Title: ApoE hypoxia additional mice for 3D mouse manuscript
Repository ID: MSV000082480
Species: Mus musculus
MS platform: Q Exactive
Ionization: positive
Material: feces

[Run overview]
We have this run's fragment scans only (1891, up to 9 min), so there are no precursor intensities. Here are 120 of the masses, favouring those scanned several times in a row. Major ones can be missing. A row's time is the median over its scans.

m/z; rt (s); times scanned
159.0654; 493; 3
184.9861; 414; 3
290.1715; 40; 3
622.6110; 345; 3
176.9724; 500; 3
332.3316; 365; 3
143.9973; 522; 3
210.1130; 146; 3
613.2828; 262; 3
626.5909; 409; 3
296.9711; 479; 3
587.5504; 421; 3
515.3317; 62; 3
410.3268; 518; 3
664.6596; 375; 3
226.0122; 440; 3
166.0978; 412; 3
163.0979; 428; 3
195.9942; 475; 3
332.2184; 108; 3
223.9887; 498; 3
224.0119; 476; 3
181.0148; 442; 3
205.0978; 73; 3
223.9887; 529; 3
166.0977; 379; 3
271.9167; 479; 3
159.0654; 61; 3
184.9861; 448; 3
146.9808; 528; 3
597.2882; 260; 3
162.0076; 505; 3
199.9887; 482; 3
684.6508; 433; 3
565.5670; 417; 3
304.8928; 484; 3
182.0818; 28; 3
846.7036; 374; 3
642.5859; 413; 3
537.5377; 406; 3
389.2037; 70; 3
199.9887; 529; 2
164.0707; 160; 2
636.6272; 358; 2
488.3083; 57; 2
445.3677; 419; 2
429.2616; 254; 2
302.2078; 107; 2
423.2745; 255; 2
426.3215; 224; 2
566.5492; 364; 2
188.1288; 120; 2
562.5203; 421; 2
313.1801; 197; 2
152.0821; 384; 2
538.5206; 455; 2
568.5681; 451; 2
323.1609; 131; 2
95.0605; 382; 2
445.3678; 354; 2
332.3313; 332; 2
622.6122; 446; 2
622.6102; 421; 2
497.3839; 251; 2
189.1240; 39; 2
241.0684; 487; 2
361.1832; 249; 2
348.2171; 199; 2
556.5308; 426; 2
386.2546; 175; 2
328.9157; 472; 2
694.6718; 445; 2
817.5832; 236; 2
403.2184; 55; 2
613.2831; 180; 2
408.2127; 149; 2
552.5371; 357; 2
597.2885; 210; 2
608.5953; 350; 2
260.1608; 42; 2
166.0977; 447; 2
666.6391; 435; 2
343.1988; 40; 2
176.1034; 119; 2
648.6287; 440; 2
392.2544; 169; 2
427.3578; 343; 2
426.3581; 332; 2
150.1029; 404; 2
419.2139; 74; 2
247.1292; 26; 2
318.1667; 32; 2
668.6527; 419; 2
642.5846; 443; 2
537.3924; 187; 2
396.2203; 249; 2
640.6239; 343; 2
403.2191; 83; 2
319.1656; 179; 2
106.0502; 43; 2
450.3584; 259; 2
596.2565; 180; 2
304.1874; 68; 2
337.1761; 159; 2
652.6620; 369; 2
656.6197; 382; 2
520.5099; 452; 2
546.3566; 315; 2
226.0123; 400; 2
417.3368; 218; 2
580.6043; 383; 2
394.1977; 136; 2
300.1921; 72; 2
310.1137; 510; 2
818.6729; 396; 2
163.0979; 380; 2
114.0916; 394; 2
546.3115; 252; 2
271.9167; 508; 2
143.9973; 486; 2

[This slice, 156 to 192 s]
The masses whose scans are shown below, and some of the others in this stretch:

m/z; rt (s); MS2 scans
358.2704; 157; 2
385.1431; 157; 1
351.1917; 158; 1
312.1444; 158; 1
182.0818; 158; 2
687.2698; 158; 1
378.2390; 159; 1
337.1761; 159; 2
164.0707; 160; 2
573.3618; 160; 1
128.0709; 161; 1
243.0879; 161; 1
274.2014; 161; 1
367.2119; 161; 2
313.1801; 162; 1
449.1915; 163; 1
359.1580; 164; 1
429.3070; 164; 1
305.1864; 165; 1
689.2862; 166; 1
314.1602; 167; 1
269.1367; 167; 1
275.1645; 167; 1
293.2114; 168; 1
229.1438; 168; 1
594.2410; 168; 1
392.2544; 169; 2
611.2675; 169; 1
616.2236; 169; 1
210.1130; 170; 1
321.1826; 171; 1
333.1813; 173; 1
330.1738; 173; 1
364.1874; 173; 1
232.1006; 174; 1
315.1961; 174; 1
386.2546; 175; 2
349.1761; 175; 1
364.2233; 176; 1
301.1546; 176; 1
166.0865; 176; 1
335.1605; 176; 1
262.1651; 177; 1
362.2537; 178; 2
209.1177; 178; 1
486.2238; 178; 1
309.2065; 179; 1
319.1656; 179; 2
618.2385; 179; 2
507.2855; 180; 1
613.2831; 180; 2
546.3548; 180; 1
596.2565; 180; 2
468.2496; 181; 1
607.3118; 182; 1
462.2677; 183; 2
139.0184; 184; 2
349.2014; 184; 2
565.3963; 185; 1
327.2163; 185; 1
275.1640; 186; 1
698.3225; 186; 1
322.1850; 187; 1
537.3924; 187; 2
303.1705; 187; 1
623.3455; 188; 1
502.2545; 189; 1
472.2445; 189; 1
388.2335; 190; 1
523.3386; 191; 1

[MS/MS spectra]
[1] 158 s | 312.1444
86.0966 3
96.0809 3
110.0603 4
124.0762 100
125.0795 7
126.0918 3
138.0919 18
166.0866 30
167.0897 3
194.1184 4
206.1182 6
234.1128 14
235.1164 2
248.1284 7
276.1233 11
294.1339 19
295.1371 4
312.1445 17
The ion is C15H22NO6+.
Peaks:
- 312.1445 C15H22NO6+ (precursor)
- 294.1339 C15H20NO5+ (H2O lost)
- 276.1233 C15H18NO4+ (2 H2O lost)
- 248.1284 C14H18NO3+ (CH2O2 + H2O lost)
- 234.1128 C13H16NO3+ (C2H6O3 lost)
- 206.1182 C12H16NO2+ (C3H6O4 lost)
- 166.0866 C9H12NO2+ (C6H10O4 lost)
- 138.0919 C8H12NO+ (C7H10O5 lost)
- 124.0762 C7H10NO+ (C8H12O5 lost)

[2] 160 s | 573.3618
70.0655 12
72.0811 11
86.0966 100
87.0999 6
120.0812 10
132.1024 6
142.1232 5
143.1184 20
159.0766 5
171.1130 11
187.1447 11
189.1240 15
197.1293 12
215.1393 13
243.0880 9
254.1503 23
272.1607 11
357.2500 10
Best ion formula, uncertain: C26H49N6O8+.
Peaks:
- 357.2500 C17H33N4O4+
- 272.1607 C12H22N3O4+
- 254.1503 C12H20N3O3+
- 243.0880 C12H11N4O2+
- 215.1393 C10H19N2O3+
- 197.1293 C10H17N2O2+
- 189.1240 C8H17N2O3+
- 187.1447 C9H19N2O2+
- 171.1130 C8H15N2O2+
- 159.0766 C6H11N2O3+
- 143.1184 C7H15N2O+
- 142.1232 C8H16NO+
- 132.1024 C6H14NO2+
- 120.0812 C8H10N+
- 86.0966 C5H12N+
- 72.0811 C4H10N+
- 70.0655 C4H8N+

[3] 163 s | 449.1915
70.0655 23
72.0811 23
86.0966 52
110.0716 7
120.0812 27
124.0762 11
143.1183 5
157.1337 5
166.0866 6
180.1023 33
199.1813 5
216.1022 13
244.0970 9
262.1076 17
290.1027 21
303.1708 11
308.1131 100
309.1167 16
Best ion formula, uncertain: C22H29N2O8+.
Peaks:
- 308.1131 C15H18NO6+ (C7H11NO2 lost)
- 303.1708 C17H23N2O3+ (C5H6O5 lost)
- 290.1027 C15H16NO5+ (C7H13NO3 lost)
- 262.1076 C14H16NO4+ (C8H13NO4 lost)
- 244.0970 C14H14NO3+
- 216.1022 C13H14NO2+
- 199.1813 C11H23N2O+
- 180.1023 C10H14NO2+
- 166.0866 C9H12NO2+
- 157.1337 C8H17N2O+
- 143.1183 C7H15N2O+
- 124.0762 C7H10NO+
- 120.0812 C8H10N+
- 86.0966 C5H12N+
- 72.0811 C4H10N+
- 70.0655 C4H8N+

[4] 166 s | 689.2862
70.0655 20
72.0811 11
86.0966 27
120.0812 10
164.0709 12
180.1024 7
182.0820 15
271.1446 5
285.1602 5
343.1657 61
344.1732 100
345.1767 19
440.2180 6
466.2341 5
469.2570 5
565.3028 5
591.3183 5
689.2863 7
Small ions: 120.0812 C8H10N+, 86.0966 C5H12N+, 72.0811 C4H10N+, 70.0655 C4H8N+. Commonly read as 86.0966 (leucine or isoleucine immonium), 70.0655 (proline immonium), though other structures fit.

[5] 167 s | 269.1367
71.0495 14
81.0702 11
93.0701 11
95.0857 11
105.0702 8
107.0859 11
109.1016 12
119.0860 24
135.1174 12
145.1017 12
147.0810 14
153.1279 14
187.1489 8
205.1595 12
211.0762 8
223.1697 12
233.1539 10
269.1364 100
Likely formula C12H22O5 ([M+Na]+, ion C12H22NaO5+).
Peaks:
- 269.1364 C12H22NaO5+ (precursor)
- 153.1279 C10H17O+ (C2H5NaO4 lost)
- 147.0810 C10H11O+
- 145.1017 C11H13+
- 135.1174 C10H15+
- 119.0860 C9H11+
- 109.1016 C8H13+ (C4H9NaO5 lost)
- 107.0859 C8H11+
- 105.0702 C8H9+
- 95.0857 C7H11+ (C5H11NaO5 lost)
- 93.0701 C7H9+
- 81.0702 C6H9+ (C6H13NaO5 lost)
- 71.0495 C4H7O+ (C8H15NaO4 lost)

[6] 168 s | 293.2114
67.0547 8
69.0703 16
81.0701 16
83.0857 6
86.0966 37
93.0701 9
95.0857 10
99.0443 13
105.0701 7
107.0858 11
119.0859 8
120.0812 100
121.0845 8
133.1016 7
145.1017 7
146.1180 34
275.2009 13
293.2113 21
Losses from the precursor: H2O to 275.2009. Small ions: 145.1017 C11H13+, 133.1016 C10H13+, 119.0859 C9H11+, 107.0858 C8H11+, 105.0701 C8H9+, 99.0443 C5H7O2+, 95.0857 C7H11+, 93.0701 C7H9+, 86.0966 C5H12N+, 83.0857 C6H11+, 81.0701 C6H9+, 69.0703 C5H9+, 67.0547 C5H7+. Commonly read as 86.0966 (leucine or isoleucine immonium), though other structures fit.

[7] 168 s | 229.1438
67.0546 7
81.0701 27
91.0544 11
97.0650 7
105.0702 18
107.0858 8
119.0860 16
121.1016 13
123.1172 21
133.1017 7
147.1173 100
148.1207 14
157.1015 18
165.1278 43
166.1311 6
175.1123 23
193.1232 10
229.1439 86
Elutes with scan 5, and together they fit one molecule, C12H22O5, as [M+Na]+ there and [M+H-H2O]+ here. Going by this scan only: Tentative: FA 12:2;O2 (C12H20O4, [M+H]+).
Peaks:
- 229.1439 C12H21O4+ (precursor)
- 193.1232 C12H17O2+ (2 H2O lost)
- 175.1123 C12H15O+ (3 H2O lost)
- 165.1278 C11H17O+ (CH2O2 + H2O lost)
- 157.1015 C12H13+
- 147.1173 C11H15+
- 133.1017 C10H13+
- 123.1172 C9H15+ (C3H6O4 lost)
- 121.1016 C9H13+ (C3H8O4 lost)
- 119.0860 C9H11+
- 107.0858 C8H11+ (C4H10O4 lost)
- 105.0702 C8H9+
- 97.0650 C6H9O+ (C6H12O3 lost)
- 91.0544 C7H7+
- 81.0701 C6H9+ (C6H12O4 lost)
- 67.0546 C5H7+ (C7H14O4 lost)

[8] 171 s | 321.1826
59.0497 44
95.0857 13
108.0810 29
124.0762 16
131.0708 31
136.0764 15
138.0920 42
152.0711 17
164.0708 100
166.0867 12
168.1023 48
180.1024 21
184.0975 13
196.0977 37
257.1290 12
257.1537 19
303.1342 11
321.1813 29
Small ions: 152.0711 C8H10NO2+, 138.0920 C8H12NO+, 136.0764 C8H10NO+, 131.0708 C6H11O3+, 124.0762 C7H10NO+, 108.0810 C7H10N+, 95.0857 C7H11+, 59.0497 C3H7O+. Commonly read as 136.0764 (tyrosine immonium), though other structures fit.

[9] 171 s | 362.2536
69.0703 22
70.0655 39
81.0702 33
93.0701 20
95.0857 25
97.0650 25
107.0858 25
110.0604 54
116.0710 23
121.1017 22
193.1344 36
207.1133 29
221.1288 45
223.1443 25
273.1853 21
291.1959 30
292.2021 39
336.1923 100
The ion is C18H36NO6+. A better scan would help confirm this.
Peaks:
- 291.1959 C18H27O3+
- 273.1853 C18H25O2+
- 121.1017 C9H13+
- 107.0858 C8H11+
- 97.0650 C6H9O+
- 95.0857 C7H11+
- 93.0701 C7H9+
- 81.0702 C6H9+
- 69.0703 C5H9+

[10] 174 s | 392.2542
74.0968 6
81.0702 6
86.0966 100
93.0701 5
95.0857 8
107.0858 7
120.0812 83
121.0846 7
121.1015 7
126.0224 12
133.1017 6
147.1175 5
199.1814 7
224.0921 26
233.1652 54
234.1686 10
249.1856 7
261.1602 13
Tentatively Leu-Ile-Phe, CCC(C)C(NC(=O)C(N)CC(C)C)C(=O)NC(Cc1ccccc1)C(=O)O or a related isomer (C21H33N3O4, [M+H]+).
Peaks:
- 261.1602 C15H21N2O2+ (C6H13NO2 lost)
- 249.1856 C16H25O2+ (C5H9N3O2 lost)
- 233.1652 C14H21N2O+ (C7H13NO3 lost)
- 224.0921 C11H14NO4+ (C10H20N2 lost)
- 199.1814 C11H23N2O+ (C10H11NO3 lost)
- 147.1175 C11H15+
- 133.1017 C10H13+
- 121.1015 C9H13+
- 120.0812 C8H10N+
- 107.0858 C8H11+
- 95.0857 C7H11+
- 93.0701 C7H9+
- 86.0966 C5H12N+
- 81.0702 C6H9+
- 74.0968 C4H12N+

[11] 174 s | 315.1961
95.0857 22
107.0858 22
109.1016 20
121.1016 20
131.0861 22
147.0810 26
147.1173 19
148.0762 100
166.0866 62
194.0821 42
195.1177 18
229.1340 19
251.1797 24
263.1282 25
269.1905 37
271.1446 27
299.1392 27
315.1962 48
Losses from the precursor: CH2O2 to 269.1905, CH2O2 + H2O to 251.1797. Small ions: 147.1173 C11H15+, 131.0861 C10H11+, 121.1016 C9H13+, 109.1016 C8H13+, 107.0858 C8H11+, 95.0857 C7H11+.

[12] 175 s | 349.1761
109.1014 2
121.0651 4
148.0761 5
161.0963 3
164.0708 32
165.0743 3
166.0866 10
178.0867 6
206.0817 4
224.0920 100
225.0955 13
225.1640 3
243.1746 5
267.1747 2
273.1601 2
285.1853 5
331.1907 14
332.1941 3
Best ion formula, uncertain: C18H25N2O5+.
Peaks:
- 243.1746 C17H23O+ (CH2N2O4 lost)
- 224.0920 C11H14NO4+ (C7H11NO lost)
- 178.0867 C10H12NO2+ (C8H13NO3 lost)
- 166.0866 C9H12NO2+ (C9H13NO3 lost)
- 164.0708 C9H10NO2+ (C9H15NO3 lost)
- 148.0761 C9H10NO+

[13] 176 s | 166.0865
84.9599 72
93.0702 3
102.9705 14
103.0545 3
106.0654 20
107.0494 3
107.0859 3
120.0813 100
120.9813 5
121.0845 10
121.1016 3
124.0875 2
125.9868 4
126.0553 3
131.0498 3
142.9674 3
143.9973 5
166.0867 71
Likely Phenylalanine, NC(Cc1ccccc1)C(=O)O (C9H11NO2, [M+H]+).
Chance of each structure for C9H11NO2 [M+H]+:
- Phenylalanine, NC(Cc1ccccc1)C(=O)O 0.82
- something else 0.18
Peaks:
- 166.0867 C9H12NO2+ (precursor)
- 120.0813 C8H10N+ phenylalanine immonium
- 106.0654 C7H8N+ (C2H4O2 lost)

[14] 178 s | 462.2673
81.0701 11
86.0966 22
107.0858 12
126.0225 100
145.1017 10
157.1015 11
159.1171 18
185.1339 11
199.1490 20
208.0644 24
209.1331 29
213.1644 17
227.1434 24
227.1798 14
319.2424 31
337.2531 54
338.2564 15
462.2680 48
Best ion formula, uncertain: C26H40NO4S+. May be an in-source fragment.
Peaks:
- 462.2680 C26H40NO4S+ (precursor)
- 337.2531 C24H33O+ (C2H7NO3S lost)
- 319.2424 C24H31+
- 227.1798 C17H23+
- 227.1434 C16H19O+
- 213.1644 C16H21+
- 209.1331 C16H17+
- 208.0644 C7H14NO4S+
- 199.1490 C15H19+
- 185.1339 C14H17+
- 159.1171 C12H15+
- 157.1015 C12H13+
- 145.1017 C11H13+
- 126.0225 C2H8NO3S+
- 107.0858 C8H11+
- 86.0966 C5H12N+
- 81.0701 C6H9+

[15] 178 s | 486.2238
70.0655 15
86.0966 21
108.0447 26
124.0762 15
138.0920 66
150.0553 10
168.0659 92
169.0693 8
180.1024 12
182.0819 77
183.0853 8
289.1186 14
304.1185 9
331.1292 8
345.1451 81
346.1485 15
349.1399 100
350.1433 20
Tentative formulas, best first: C25H32N3O7+, score 0.48. Small ions: 168.0659 C8H10NO3+, 138.0920 C8H12NO+, 124.0762 C7H10NO+, 108.0447 C6H6NO+, 86.0966 C5H12N+, 70.0655 C4H8N+. Commonly read as 86.0966 (leucine or isoleucine immonium), though other structures fit.

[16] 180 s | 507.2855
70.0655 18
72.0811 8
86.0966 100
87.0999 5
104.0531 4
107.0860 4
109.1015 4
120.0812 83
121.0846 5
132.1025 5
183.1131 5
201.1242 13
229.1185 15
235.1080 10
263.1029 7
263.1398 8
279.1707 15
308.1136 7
Tentative formulas, best first: C30H39N2O5+, score 0.56. Under C30H39N2O5+: fragments: 279.1707 C15H23N2O3+, 263.1398 C14H19N2O3+, 263.1029 C13H15N2O4+, 235.1080 C12H15N2O3+, 229.1185 C10H17N2O4+, 201.1242 C9H17N2O3+, 183.1131 C9H15N2O2+, 132.1025 C6H14NO2+, 120.0812 C8H10N+, 109.1015 C8H13+, 107.0860 C8H11+, 86.0966 C5H12N+, 72.0811 C4H10N+, 70.0655 C4H8N+.

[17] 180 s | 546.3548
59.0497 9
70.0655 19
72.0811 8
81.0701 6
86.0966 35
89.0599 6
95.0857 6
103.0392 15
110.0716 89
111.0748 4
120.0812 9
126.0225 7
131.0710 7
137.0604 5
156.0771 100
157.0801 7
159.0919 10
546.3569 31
Tentatively CC(CCC(=O)O)C1CCC2C3C(O)CC4CC(NC(Cc5cnc[nH]5)C(=O)O)CCC4(C)C3CC(O)C12C (C30H47N3O6, [M+H]+).
Chance of each structure for C30H47N3O6 [M+H]+:
- CC(CCC(=O)O)C1CCC2C3C(O)CC4CC(NC(Cc5cnc[nH]5)C(=O)O)CCC4(C)C3CC(O)C12C 0.55
- something else 0.45
Peaks:
- 546.3569 C30H48N3O6+ (precursor)
- 159.0919 C10H11N2+
- 156.0771 C6H10N3O2+
- 137.0604 C8H9O2+
- 131.0710 C6H11O3+
- 120.0812 C8H10N+
- 110.0716 C5H8N3+
- 103.0392 C4H7O3+
- 95.0857 C7H11+
- 86.0966 C5H12N+
- 81.0701 C6H9+
- 72.0811 C4H10N+
- 70.0655 C4H8N+
- 59.0497 C3H7O+

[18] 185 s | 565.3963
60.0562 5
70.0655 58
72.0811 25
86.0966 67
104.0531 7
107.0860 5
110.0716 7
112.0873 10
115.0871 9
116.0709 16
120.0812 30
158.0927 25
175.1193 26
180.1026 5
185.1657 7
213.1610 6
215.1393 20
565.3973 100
Likely Arg-CA, CC(CCC(=O)NC(CCCNC(=N)N)C(=O)O)C1CCC2C3C(O)CC4CC(O)CCC4(C)C3CC(O)C12C or a close isomer (C30H52N4O6, [M+H]+).
Peaks:
- 565.3973 C30H53N4O6+ (precursor)
- 215.1393 C10H19N2O3+
- 213.1610 C11H21N2O2+
- 185.1657 C10H21N2O+
- 180.1026 C10H14NO2+
- 175.1193 C6H15N4O2+
- 158.0927 C6H12N3O2+
- 120.0812 C8H10N+
- 116.0709 C5H10NO2+
- 115.0871 C5H11N2O+
- 112.0873 C5H10N3+
- 110.0716 C5H8N3+
- 107.0860 C8H11+
- 86.0966 C5H12N+
- 72.0811 C4H10N+
- 70.0655 C4H8N+

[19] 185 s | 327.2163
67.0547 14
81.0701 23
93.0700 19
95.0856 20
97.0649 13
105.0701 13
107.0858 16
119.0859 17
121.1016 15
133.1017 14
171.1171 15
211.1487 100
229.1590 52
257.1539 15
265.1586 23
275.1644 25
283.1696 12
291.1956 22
Likely formula C18H30O5 ([M+H]+, ion C18H31O5+).
Peaks:
- 291.1956 C18H27O3+ (2 H2O lost)
- 275.1644 C17H23O3+
- 257.1539 C17H21O2+
- 229.1590 C16H21O+
- 211.1487 C16H19+
- 171.1171 C13H15+
- 133.1017 C10H13+ (C8H18O5 lost)
- 121.1016 C9H13+
- 119.0859 C9H11+
- 107.0858 C8H11+
- 105.0701 C8H9+
- 97.0649 C6H9O+
- 95.0856 C7H11+
- 93.0700 C7H9+
- 81.0701 C6H9+
- 67.0547 C5H7+

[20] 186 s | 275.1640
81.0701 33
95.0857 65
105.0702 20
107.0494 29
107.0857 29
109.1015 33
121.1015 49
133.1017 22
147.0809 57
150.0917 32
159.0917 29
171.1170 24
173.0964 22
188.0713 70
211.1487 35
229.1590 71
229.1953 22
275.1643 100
Tentatively Podocarpic acid, CC1(C(=O)O)CCCC2(C)c3cc(O)ccc3CCC12 (C17H22O3, [M+H]+).
Chance of each structure for C17H22O3 [M+H]+:
- Podocarpic acid, CC1(C(=O)O)CCCC2(C)c3cc(O)ccc3CCC12 0.53
- 13-Hydroxy-8,11,13-podocarpatrien-18-oic acid, CC1(C(=O)O)CCCC2(C)c3ccc(O)cc3CCC12 0.16
- something else 0.31
Peaks:
- 275.1643 C17H23O3+ (precursor)
- 229.1590 C16H21O+ (CH2O2 lost)
- 211.1487 C16H19+ (CH2O2 + H2O lost)
- 173.0964 C12H13O+ (C5H10O2 lost)
- 171.1170 C13H15+ (C4H8O3 lost)
- 147.0809 C10H11O+ (C7H12O2 lost)
- 133.1017 C10H13+ (C7H10O3 lost)
- 121.1015 C9H13+ (C8H10O3 lost)
- 109.1015 C8H13+ (C9H10O3 lost)
- 107.0857 C8H11+ (C9H12O3 lost)
- 107.0494 C7H7O+ (C10H16O2 lost)
- 105.0702 C8H9+ (C9H14O3 lost)
- 95.0857 C7H11+ (C10H12O3 lost)
- 81.0701 C6H9+ (C11H14O3 lost)

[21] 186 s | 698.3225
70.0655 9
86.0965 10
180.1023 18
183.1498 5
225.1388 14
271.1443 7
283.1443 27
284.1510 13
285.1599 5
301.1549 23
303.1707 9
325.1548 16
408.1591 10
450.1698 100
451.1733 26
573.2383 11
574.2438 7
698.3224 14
Likely formula C35H47N5O8S ([M+H]+, ion C35H48N5O8S+). Class: Tetrapyrroles and derivatives.
Peaks:
- 698.3224 C35H48N5O8S+ (precursor)
- 574.2438 C33H36NO8+
- 573.2383 C28H37N4O7S+ (C7H11NO lost)
- 450.1698 C21H28N3O6S+
- 408.1591 C19H26N3O5S+
- 303.1707 C17H23N2O3+
- 183.1498 C10H19N2O+
- 180.1023 C10H14NO2+
- 86.0965 C5H12N+
- 70.0655 C4H8N+

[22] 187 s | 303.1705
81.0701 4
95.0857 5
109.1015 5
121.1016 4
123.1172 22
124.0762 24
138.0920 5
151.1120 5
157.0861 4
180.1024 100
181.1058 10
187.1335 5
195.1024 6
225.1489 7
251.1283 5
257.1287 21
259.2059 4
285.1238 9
Best ion formula, uncertain: C17H23N2O3+.
Peaks:
- 257.1287 C15H17N2O2+ (C2H6O lost)
- 225.1489 C13H21O3+ (C4H2N2 lost)
- 195.1024 C11H15O3+ (C6H8N2 lost)
- 187.1335 C10H19O3+ (C7H4N2 lost)
- 180.1024 C10H14NO2+ (C7H9NO lost)
- 157.0861 C8H13O3+ (C9H10N2 lost)
- 151.1120 C10H15O+ (C7H8N2O2 lost)
- 138.0920 C8H12NO+ (C9H11NO2 lost)
- 124.0762 C7H10NO+ (C10H13NO2 lost)
- 123.1172 C9H15+ (C8H8N2O3 lost)
- 121.1016 C9H13+ (C8H10N2O3 lost)
- 109.1015 C8H13+ (C9H10N2O3 lost)
- 95.0857 C7H11+
- 81.0701 C6H9+

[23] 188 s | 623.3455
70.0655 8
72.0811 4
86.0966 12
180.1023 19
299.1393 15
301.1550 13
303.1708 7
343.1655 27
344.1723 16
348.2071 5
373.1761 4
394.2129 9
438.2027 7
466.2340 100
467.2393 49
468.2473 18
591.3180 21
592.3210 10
Best ion formula, uncertain: C34H47N4O7+.
Peaks:
- 591.3180 C33H43N4O6+ (CH4O lost)
- 466.2340 C26H32N3O5+ (C8H15NO2 lost)
- 438.2027 C24H28N3O5+ (C10H19NO2 lost)
- 394.2129 C23H28N3O3+
- 348.2071 C22H26N3O+
- 344.1723 C16H26NO7+
- 343.1655 C19H23N2O4+
- 303.1708 C17H23N2O3+
- 301.1550 C17H21N2O3+
- 299.1393 C17H19N2O3+
- 180.1023 C10H14NO2+
- 86.0966 C5H12N+
- 70.0655 C4H8N+

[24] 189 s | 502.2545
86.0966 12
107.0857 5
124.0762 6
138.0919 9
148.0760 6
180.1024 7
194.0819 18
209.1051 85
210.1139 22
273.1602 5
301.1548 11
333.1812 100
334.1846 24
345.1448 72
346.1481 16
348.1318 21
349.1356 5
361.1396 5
Small ions: 138.0919 C8H12NO+, 124.0762 C7H10NO+, 86.0966 C5H12N+.

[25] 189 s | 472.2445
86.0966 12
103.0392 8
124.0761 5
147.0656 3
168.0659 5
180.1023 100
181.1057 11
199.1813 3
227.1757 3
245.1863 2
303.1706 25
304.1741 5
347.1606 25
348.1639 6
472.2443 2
Tentative formulas, best first: C25H34N3O6+, score 0.42. Small ions: 168.0659 C8H10NO3+, 124.0761 C7H10NO+, 103.0392 C4H7O3+, 86.0966 C5H12N+.

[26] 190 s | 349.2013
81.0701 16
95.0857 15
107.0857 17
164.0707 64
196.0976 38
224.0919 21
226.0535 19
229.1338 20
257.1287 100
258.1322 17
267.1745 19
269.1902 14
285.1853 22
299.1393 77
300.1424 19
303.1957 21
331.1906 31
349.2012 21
Best ion formula, uncertain: C20H29O5+. Much of the strong signal is not assigned to this ion.

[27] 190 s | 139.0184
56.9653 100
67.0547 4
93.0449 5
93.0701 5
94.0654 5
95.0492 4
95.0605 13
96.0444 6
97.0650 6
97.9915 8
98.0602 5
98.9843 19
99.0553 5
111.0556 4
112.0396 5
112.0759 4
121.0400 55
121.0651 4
Small ions: 93.0449 C5H5N2+.

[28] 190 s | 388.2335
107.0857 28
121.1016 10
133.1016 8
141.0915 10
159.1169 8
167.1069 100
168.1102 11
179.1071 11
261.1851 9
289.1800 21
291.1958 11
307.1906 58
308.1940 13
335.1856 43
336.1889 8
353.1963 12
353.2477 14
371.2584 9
Likely formula C19H30O7 ([M+NH4]+, ion C19H34NO7+).
Peaks:
- 353.1963 C19H29O6+ (H2O + NH3 lost)
- 335.1856 C19H27O5+ (2 H2O + NH3 lost)
- 307.1906 C18H27O4+
- 291.1958 C18H27O3+
- 289.1800 C18H25O3+
- 261.1851 C17H25O2+
- 179.1071 C11H15O2+
- 167.1069 C10H15O2+
- 159.1169 C12H15+
- 141.0915 C8H13O2+
- 133.1016 C10H13+
- 121.1016 C9H13+
- 107.0857 C8H11+

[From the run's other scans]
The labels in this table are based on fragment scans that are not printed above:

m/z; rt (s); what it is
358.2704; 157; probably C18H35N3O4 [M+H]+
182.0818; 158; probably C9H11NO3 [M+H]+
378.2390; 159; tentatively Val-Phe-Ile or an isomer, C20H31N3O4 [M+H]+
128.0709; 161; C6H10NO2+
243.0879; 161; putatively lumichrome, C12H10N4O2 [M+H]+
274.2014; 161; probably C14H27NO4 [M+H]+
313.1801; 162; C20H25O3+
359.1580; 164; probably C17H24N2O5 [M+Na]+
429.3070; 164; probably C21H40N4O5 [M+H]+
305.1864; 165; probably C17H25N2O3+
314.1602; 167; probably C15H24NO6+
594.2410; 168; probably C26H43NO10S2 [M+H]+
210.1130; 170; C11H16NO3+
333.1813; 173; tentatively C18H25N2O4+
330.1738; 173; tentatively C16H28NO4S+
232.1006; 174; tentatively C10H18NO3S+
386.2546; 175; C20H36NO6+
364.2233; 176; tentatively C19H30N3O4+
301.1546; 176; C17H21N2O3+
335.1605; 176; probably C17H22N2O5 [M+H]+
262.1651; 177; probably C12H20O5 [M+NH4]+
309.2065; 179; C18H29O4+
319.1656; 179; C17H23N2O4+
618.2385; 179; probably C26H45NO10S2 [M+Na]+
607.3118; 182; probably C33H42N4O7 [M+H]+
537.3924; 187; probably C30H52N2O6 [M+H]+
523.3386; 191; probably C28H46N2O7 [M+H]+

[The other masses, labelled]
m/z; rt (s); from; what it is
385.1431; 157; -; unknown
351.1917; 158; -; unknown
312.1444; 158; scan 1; C15H22NO6+
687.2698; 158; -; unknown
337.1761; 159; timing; probably [M+H]+ of the molecule that gives 359.1580 (C17H24N2O5)
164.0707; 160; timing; probably [M+H-H2O]+ of the molecule that gives 182.0818 (C9H11NO3)
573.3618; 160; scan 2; tentatively C26H49N6O8+
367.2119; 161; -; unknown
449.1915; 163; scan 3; tentatively C22H29N2O8+
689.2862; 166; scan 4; unknown
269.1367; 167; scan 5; probably C12H22O5 [M+Na]+
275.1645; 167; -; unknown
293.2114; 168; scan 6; unknown
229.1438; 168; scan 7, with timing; tentatively FA 12:2;O2 or an isomer, C12H20O4 [M+H]+, though it may just be [M+H-H2O]+ of the molecule that gives 269.1367 (C12H22O5)
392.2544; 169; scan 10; tentatively Leu-Ile-Phe or an isomer, C21H33N3O4 [M+H]+
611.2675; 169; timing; probably [M+NH4]+ of the molecule that gives 594.2410 (C26H43NO10S2)
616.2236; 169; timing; probably [M+Na]+ of the molecule that gives 594.2410 (C26H43NO10S2)
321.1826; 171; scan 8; unknown
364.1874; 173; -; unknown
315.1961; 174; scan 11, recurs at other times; unknown (perhaps background, or a peak's tail)
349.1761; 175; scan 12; tentatively C18H25N2O5+
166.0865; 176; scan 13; likely Phenylalanine, C9H11NO2 [M+H]+
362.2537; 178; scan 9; probably C18H36NO6+
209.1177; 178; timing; probably [M+H-2H2O]+ of the molecule that gives 262.1651 (C12H20O5)
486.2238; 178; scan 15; unknown
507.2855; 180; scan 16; unknown
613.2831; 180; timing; probably [M+NH4]+ of the molecule that gives 618.2385 (C26H45NO10S2)
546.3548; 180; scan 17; tentatively CC(CCC(=O)O)C1CCC2C3C(O)CC4CC(NC(Cc5cnc[nH]5)C(=O)O)CCC4(C)C3CC(O)C12C, C30H47N3O6 [M+H]+
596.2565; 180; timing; probably [M+H]+ of the molecule that gives 618.2385 (C26H45NO10S2)
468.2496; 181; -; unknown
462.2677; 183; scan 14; tentatively C26H40NO4S+
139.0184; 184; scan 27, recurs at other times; unknown (perhaps background, or a peak's tail)
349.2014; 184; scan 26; tentatively C20H29O5+ (the spectrum may be mixed)
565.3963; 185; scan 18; likely Arg-CA or an isomer, C30H52N4O6 [M+H]+
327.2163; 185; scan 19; probably C18H30O5 [M+H]+
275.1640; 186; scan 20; tentatively Podocarpic acid, C17H22O3 [M+H]+
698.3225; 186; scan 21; probably C35H47N5O8S [M+H]+
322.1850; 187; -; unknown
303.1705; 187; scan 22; tentatively C17H23N2O3+
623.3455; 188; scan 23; tentatively C34H47N4O7+
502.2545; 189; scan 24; unknown
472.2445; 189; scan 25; unknown
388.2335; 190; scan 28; probably C19H30O7 [M+NH4]+

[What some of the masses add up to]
- At 158 s, 2 masses probably come from one molecule, C9H11NO3: 182.0818 [M+H]+ and 164.0707 [M+H-H2O]+.
- At 164 s, 2 masses probably come from one molecule, C17H24N2O5: 359.1580 [M+Na]+ and 337.1761 [M+H]+.
- At 168 s, 3 masses probably come from one molecule, C26H43NO10S2: 594.2410 [M+H]+, 616.2236 [M+Na]+ and 611.2675 [M+NH4]+.
- At 177 s, 2 masses probably come from one molecule, C12H20O5: 262.1651 [M+NH4]+ and 209.1177 [M+H-2H2O]+.
- At 179 s, 3 masses probably come from one molecule, C26H45NO10S2: 618.2385 [M+Na]+, 596.2565 [M+H]+ and 613.2831 [M+NH4]+.